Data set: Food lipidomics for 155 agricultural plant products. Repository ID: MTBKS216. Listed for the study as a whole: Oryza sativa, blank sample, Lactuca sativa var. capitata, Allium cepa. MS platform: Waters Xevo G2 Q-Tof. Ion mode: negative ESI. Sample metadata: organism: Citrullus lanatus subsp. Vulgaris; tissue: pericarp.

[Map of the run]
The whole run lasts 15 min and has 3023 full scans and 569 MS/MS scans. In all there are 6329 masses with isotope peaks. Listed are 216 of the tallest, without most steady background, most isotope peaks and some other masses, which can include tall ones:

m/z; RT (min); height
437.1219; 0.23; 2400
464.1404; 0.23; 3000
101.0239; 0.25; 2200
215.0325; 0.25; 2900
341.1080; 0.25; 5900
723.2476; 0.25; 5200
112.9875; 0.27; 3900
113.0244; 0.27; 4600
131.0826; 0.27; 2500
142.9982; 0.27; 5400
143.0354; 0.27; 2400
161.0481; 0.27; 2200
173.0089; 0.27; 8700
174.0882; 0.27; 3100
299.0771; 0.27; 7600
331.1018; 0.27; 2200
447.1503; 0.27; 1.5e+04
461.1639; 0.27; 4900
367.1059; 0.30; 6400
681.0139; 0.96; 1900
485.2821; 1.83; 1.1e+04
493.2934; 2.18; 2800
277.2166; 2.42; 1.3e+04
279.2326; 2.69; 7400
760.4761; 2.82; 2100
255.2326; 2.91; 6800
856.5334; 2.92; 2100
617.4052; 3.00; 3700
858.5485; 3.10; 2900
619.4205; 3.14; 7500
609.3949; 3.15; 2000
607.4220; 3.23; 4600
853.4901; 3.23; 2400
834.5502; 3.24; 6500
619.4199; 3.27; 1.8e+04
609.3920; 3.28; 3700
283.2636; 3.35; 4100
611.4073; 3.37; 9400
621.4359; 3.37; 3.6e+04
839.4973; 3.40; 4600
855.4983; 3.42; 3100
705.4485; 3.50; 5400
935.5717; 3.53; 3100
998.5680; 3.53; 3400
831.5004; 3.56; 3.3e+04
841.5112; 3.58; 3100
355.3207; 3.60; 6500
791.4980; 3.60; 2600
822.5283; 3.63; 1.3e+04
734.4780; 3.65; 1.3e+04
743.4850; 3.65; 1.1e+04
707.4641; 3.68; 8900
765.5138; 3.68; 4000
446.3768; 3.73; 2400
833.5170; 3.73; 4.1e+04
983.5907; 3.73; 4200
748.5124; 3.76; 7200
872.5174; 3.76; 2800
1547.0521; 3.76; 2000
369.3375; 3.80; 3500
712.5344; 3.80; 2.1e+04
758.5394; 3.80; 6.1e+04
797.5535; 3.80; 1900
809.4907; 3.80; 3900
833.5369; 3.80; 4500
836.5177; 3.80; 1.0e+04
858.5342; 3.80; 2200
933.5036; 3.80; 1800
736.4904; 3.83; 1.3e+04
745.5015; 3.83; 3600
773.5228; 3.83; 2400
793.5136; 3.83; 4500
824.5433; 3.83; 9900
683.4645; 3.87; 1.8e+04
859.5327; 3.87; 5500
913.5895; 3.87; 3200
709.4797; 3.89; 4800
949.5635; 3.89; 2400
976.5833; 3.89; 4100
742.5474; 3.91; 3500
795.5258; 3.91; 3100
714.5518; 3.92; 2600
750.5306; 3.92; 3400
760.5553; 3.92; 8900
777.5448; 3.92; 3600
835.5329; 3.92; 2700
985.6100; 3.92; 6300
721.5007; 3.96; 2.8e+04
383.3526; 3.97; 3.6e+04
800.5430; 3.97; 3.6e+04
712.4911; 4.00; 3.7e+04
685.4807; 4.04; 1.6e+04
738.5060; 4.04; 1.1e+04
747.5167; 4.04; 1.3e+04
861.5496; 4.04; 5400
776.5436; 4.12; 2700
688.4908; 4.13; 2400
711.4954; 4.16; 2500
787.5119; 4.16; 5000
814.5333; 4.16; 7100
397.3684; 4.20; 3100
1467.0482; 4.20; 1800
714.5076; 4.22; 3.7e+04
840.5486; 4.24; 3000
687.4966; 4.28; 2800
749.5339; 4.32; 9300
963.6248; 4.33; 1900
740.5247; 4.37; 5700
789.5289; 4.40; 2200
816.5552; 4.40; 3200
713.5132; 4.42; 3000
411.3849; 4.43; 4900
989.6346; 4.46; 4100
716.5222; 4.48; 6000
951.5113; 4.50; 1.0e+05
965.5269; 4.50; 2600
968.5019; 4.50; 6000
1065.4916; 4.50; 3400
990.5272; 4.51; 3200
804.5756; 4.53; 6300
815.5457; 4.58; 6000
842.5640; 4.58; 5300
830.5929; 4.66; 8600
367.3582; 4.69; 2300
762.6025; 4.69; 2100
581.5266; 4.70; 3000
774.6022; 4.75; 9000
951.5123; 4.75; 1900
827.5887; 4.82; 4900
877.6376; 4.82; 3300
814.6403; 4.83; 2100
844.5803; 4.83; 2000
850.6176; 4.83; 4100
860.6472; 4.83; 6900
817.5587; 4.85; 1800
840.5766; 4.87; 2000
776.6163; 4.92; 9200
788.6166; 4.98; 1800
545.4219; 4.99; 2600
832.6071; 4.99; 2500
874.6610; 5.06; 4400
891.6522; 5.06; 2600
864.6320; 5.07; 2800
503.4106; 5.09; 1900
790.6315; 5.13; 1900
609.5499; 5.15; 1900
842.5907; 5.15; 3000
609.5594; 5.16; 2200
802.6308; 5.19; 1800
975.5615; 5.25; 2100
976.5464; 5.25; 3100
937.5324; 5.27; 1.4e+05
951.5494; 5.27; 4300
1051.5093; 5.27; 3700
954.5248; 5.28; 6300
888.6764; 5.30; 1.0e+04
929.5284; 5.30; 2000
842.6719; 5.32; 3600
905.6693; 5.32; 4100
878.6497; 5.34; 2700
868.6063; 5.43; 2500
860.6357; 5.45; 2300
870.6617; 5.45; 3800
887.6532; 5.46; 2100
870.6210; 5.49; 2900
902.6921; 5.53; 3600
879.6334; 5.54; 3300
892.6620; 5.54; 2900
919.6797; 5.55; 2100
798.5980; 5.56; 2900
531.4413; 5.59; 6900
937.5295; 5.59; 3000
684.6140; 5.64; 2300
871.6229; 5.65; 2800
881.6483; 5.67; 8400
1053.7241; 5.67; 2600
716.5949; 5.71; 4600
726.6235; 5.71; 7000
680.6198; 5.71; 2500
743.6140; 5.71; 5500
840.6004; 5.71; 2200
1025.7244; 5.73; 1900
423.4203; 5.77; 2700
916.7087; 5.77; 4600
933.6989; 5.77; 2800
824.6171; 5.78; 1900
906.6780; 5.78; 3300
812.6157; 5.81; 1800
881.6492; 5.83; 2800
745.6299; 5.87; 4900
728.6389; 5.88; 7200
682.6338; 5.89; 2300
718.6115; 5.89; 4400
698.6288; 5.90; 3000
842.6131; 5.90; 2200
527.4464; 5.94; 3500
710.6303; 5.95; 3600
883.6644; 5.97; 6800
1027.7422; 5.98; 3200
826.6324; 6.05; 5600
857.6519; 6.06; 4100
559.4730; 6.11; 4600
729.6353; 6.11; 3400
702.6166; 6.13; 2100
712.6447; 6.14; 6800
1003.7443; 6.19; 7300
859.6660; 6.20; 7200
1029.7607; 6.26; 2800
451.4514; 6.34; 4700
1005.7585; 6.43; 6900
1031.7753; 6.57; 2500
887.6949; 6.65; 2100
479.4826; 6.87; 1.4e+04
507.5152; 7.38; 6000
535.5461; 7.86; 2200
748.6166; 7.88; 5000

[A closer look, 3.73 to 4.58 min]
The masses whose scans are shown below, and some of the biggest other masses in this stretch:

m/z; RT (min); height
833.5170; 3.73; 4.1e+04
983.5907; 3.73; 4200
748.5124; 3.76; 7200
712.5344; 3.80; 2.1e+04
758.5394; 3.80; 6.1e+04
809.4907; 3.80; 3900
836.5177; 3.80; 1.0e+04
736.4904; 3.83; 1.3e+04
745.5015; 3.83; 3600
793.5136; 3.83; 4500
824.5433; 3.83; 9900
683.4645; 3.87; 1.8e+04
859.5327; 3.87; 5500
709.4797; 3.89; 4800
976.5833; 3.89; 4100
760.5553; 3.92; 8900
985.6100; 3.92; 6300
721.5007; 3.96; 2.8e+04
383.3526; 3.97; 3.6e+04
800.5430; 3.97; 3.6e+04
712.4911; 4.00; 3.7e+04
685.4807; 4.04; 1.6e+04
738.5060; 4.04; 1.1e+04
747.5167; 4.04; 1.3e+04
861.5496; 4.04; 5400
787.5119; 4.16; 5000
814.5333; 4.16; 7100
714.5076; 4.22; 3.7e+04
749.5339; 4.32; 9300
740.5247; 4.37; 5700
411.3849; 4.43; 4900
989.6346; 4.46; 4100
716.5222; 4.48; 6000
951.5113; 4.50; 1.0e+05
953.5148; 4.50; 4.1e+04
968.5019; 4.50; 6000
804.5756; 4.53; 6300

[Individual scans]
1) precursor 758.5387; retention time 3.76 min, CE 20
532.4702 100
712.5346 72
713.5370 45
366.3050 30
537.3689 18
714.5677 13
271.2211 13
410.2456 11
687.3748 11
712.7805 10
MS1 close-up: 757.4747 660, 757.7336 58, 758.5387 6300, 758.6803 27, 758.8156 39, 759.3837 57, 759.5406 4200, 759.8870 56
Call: Ion formula C41H76NO11-; adduct and structure open. (p = 0.93).
Fragment ions:
712.5346 C40H74NO9- loss of CH2O2

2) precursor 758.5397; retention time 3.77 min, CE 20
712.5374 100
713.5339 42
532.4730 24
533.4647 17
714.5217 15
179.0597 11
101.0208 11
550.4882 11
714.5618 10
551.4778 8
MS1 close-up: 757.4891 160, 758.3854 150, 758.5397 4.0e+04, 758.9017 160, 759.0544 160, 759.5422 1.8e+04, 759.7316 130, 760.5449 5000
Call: Ion formula C41H76NO11-; adduct and structure open. (p = 1.00). Likely class: Sphingolipids.
Fragment ions:
714.5217 C39H72NO10- loss of C2H4O
712.5374 C40H74NO9- loss of CH2O2
550.4882 C34H64NO4-
532.4730 C34H62NO3-

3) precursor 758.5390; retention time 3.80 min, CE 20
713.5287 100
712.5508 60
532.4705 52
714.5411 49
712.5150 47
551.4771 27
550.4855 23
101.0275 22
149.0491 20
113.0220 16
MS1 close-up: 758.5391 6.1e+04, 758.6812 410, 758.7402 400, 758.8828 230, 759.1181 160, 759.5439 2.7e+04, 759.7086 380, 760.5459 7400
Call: Best ion formula, uncertain: C41H76NO11-.

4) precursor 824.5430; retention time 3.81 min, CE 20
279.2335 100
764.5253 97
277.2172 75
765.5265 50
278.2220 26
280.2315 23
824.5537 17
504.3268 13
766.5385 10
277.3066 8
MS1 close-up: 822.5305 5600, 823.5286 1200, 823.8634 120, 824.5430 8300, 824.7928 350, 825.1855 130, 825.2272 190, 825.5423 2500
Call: [M+HCOO]- of PC 18:2_18:3, C44H78NO8P (rule-based lipid annotation). Chain lengths come from the fragments; sn-positions and double-bond positions are open.
Fragment ions:
824.5537 C45H79NO10P- precursor
766.5385 C43H77NO8P- loss of C2H2O2
764.5253 C43H75NO8P- loss of C2H4O2
504.3268 C29H47NO4P-
279.2335 C18H31O2-
277.2172 C18H29O2-

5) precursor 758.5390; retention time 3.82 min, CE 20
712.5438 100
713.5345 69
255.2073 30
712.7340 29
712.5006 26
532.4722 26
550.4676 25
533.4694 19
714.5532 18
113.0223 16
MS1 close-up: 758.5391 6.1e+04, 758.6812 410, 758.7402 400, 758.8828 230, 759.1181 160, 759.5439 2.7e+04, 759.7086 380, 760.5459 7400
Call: Ion formula C41H76NO11-; adduct and structure open.

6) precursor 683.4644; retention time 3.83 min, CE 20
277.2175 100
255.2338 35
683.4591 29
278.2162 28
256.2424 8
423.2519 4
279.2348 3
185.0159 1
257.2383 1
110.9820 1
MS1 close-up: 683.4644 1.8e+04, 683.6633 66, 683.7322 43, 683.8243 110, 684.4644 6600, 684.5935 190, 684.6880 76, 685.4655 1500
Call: C38H68O8P-; most likely C38H69O8P as [M-H]-. No structure assigned. (p = 0.96). Likely class: Glycerophospholipids.
Fragment ions:
683.4591 C38H68O8P- precursor
423.2519 C20H40O7P-
277.2175 C18H29O2-
255.2338 C16H31O2-
Candidates for C38H69O8P [M-H]-, with the chance of each:
0.28 CCC=CCC=CCC=CCCCCCCCC(=O)OC(COC(=O)CCCCCCCCCCCCCCC)COP(=O)(O)OC
0.04 CCC=CCC=CCC=CCCCCCCCC(=O)OCC(COP(=O)(O)OC)OC(=O)CCCCCCCCCCCCCCC (in silico)
0.68 other

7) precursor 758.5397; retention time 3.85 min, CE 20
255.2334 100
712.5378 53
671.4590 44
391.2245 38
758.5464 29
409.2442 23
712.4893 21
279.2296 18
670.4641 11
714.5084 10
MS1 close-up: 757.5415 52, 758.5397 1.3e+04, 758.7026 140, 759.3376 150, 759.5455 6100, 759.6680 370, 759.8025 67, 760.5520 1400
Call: Ion formula C41H76NO11-; adduct and structure open. A better scan would help confirm this. (p = 0.96).
Fragment ions:
758.5464 C41H76NO11- precursor
712.5378 C40H74NO9- loss of CH2O2
670.4641 C40H64NO7-
409.2442 C19H37O9-
255.2334 C16H31O2-

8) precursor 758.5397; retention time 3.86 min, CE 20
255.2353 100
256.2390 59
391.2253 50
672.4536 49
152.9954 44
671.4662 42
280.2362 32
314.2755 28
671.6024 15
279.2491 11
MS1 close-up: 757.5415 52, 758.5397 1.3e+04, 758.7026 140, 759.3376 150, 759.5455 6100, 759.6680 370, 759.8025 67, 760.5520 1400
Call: Best ion formula, uncertain: C41H76NO11-. A better scan would help confirm this. (p = 0.74).
Fragment ions:
391.2253 C26H31O3-
255.2353 C16H31O2-

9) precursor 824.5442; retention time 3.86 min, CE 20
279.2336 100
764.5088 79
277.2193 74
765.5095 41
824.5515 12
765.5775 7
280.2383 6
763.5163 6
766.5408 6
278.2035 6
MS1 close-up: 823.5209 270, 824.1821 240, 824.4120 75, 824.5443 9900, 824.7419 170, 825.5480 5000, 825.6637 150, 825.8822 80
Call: C45H79NO10P-; most likely C44H78NO8P as [M+HCOO]-. No structure assigned. (p = 0.84). Likely class: Glycerophospholipids.
Fragment ions:
824.5515 C45H79NO10P- precursor
766.5408 C43H77NO8P- loss of C2H2O2
765.5095 C43H74O9P- loss of C2H5NO
279.2336 C18H31O2-
277.2193 C18H29O2-

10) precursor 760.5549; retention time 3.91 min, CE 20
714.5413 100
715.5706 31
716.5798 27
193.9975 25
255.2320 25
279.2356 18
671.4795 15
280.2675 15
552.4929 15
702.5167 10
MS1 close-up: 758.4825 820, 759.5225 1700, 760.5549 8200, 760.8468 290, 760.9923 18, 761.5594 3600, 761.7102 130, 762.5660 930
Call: Best ion formula, uncertain: C41H78NO11-.

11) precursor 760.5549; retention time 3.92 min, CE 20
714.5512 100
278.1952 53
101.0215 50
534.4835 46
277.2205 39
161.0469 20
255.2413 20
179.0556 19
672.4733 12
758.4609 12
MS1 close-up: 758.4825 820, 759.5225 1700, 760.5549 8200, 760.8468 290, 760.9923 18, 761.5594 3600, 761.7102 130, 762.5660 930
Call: Best ion formula, uncertain: C41H78NO11-. (p = 0.76).
Fragment ions:
714.5512 C40H76NO9- loss of CH2O2
672.4733 C36H66NO10- loss of C5H12O
179.0556 C6H11O6-
161.0469 C6H9O5-

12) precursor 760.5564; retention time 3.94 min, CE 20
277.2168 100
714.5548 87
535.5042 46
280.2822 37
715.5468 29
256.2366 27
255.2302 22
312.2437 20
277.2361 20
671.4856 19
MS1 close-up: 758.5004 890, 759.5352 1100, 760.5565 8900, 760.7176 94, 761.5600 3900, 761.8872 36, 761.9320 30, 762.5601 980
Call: Ion formula C41H78NO11-; adduct and structure open. (p = 0.95). Likely class: Sphingolipids. A better scan would help confirm this.
Fragment ions:
714.5548 C40H76NO9- loss of CH2O2
671.4856 C41H67O7-
277.2168 C18H29O2-

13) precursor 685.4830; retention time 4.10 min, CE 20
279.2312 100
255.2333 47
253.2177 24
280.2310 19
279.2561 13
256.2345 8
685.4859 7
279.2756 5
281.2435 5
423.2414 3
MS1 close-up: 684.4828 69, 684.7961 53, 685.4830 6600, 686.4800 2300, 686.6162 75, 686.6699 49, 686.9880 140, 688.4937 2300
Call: C38H70O8P-; most likely C38H71O8P as [M-H]-. No structure assigned. (p = 0.96). Likely class: Glycerophospholipids.
Fragment ions:
685.4859 C38H70O8P- precursor
279.2312 C18H31O2-
255.2333 C16H31O2-
253.2177 C16H29O2-
Candidates for C38H71O8P [M-H]-, with the chance of each:
0.13 CCCCCC=CCC=CCCCCCCCC(=O)OCC(COP(=O)(O)OC)OC(=O)CCCCCCCCCCCCCCC (in silico)
0.11 CCCCCCC=CCCCCCCCC(=O)OCC(COP(=O)(O)OC)OC(=O)CCCCCCCC=CCCCCCCCC
0.04 CCCCCCCC=CCCCCCCCC(=O)OCC(COP(=O)(O)OC)OC(=O)CCCCCCCC=CCCCCCCC
0.72 other

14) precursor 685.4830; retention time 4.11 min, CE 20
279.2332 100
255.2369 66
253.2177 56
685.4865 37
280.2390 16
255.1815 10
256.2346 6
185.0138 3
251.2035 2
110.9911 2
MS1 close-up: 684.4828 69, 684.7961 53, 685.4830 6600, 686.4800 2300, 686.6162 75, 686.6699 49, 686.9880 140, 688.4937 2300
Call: C38H70O8P-; most likely C38H71O8P as [M-H]-. No structure assigned. (p = 0.95). Likely class: Glycerophospholipids.
Fragment ions:
685.4865 C38H70O8P- precursor
279.2332 C18H31O2-
253.2177 C16H29O2-
Candidates for C38H71O8P [M-H]-, with the chance of each:
0.13 CCCCCC=CCC=CCCCCCCCC(=O)OCC(COP(=O)(O)OC)OC(=O)CCCCCCCCCCCCCCC (in silico)
0.11 CCCCCCC=CCCCCCCCC(=O)OCC(COP(=O)(O)OC)OC(=O)CCCCCCCC=CCCCCCCCC
0.04 CCCCCCCC=CCCCCCCCC(=O)OCC(COP(=O)(O)OC)OC(=O)CCCCCCCC=CCCCCCCC
0.72 other

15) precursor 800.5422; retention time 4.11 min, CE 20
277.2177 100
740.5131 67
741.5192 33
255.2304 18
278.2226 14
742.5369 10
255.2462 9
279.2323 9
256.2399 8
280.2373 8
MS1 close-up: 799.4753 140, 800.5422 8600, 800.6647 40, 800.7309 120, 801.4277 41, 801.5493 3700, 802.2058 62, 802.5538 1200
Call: Ion formula C43H79NO10P-; adduct and structure open. A better scan would help confirm this. Some main peaks are unassigned, so the spectrum may be mixed.

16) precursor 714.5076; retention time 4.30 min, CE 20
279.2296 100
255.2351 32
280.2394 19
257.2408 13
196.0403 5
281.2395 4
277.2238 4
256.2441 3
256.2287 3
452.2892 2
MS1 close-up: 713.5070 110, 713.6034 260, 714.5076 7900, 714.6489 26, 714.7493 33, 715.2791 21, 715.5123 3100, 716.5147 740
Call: Ion formula C39H73NO8P-; adduct and structure open.

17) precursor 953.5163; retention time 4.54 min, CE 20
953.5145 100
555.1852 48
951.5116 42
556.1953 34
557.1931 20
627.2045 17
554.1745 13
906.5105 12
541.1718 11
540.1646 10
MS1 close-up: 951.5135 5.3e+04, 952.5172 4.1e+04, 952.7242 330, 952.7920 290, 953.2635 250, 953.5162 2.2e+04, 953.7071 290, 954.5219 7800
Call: No formula scored well. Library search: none.

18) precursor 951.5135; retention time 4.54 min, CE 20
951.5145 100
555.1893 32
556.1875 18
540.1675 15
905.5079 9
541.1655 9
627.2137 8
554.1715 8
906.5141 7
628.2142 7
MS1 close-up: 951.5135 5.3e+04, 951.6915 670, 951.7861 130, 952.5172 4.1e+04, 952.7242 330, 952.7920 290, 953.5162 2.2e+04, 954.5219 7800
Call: Losses from the precursor: CH2O2 to 905.5079. No formula scored well. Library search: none.

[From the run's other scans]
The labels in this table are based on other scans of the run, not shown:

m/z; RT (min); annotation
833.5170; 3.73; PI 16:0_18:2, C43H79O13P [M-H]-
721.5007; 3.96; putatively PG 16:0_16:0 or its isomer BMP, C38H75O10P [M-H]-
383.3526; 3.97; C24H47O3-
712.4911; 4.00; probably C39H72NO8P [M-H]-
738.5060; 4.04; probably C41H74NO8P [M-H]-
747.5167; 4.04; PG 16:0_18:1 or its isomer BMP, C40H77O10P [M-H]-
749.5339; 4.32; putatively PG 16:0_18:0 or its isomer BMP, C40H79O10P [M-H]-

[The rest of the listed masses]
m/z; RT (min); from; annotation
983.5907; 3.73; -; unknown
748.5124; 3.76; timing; probably [M+Cl]- of the molecule that gives 758.5394 (C40H75NO9)
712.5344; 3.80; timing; probably [M-H]- of the molecule that gives 758.5394 (C40H75NO9)
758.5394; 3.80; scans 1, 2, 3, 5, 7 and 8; C41H76NO11-, which with 712.5344 and 748.5124 fits [M+HCOO]- of C40H75NO9
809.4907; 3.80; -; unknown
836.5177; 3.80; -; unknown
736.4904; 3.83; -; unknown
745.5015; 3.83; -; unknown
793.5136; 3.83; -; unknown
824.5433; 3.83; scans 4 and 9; PC 18:2_18:3, C44H78NO8P [M+HCOO]-
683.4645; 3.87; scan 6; probably C38H69O8P [M-H]-
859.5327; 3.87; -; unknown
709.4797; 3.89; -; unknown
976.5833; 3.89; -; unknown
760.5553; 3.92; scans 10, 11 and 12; tentatively C41H78NO11-
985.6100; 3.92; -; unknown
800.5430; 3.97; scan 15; probably C43H79NO10P- (the spectrum may be mixed)
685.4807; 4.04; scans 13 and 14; probably C38H71O8P [M-H]-
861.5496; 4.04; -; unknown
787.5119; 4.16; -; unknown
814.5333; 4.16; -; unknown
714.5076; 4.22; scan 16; probably C39H73NO8P-
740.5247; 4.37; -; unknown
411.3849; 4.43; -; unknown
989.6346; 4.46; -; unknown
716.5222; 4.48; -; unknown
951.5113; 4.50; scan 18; unknown
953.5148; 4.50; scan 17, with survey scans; probably an isotope peak of 951.5113
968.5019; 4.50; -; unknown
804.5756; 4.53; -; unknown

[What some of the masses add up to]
- At 3.80 min, 3 masses probably come from one molecule, C40H75NO9: 758.5394 [M+HCOO]-, 712.5344 [M-H]- and 748.5124 [M+Cl]-.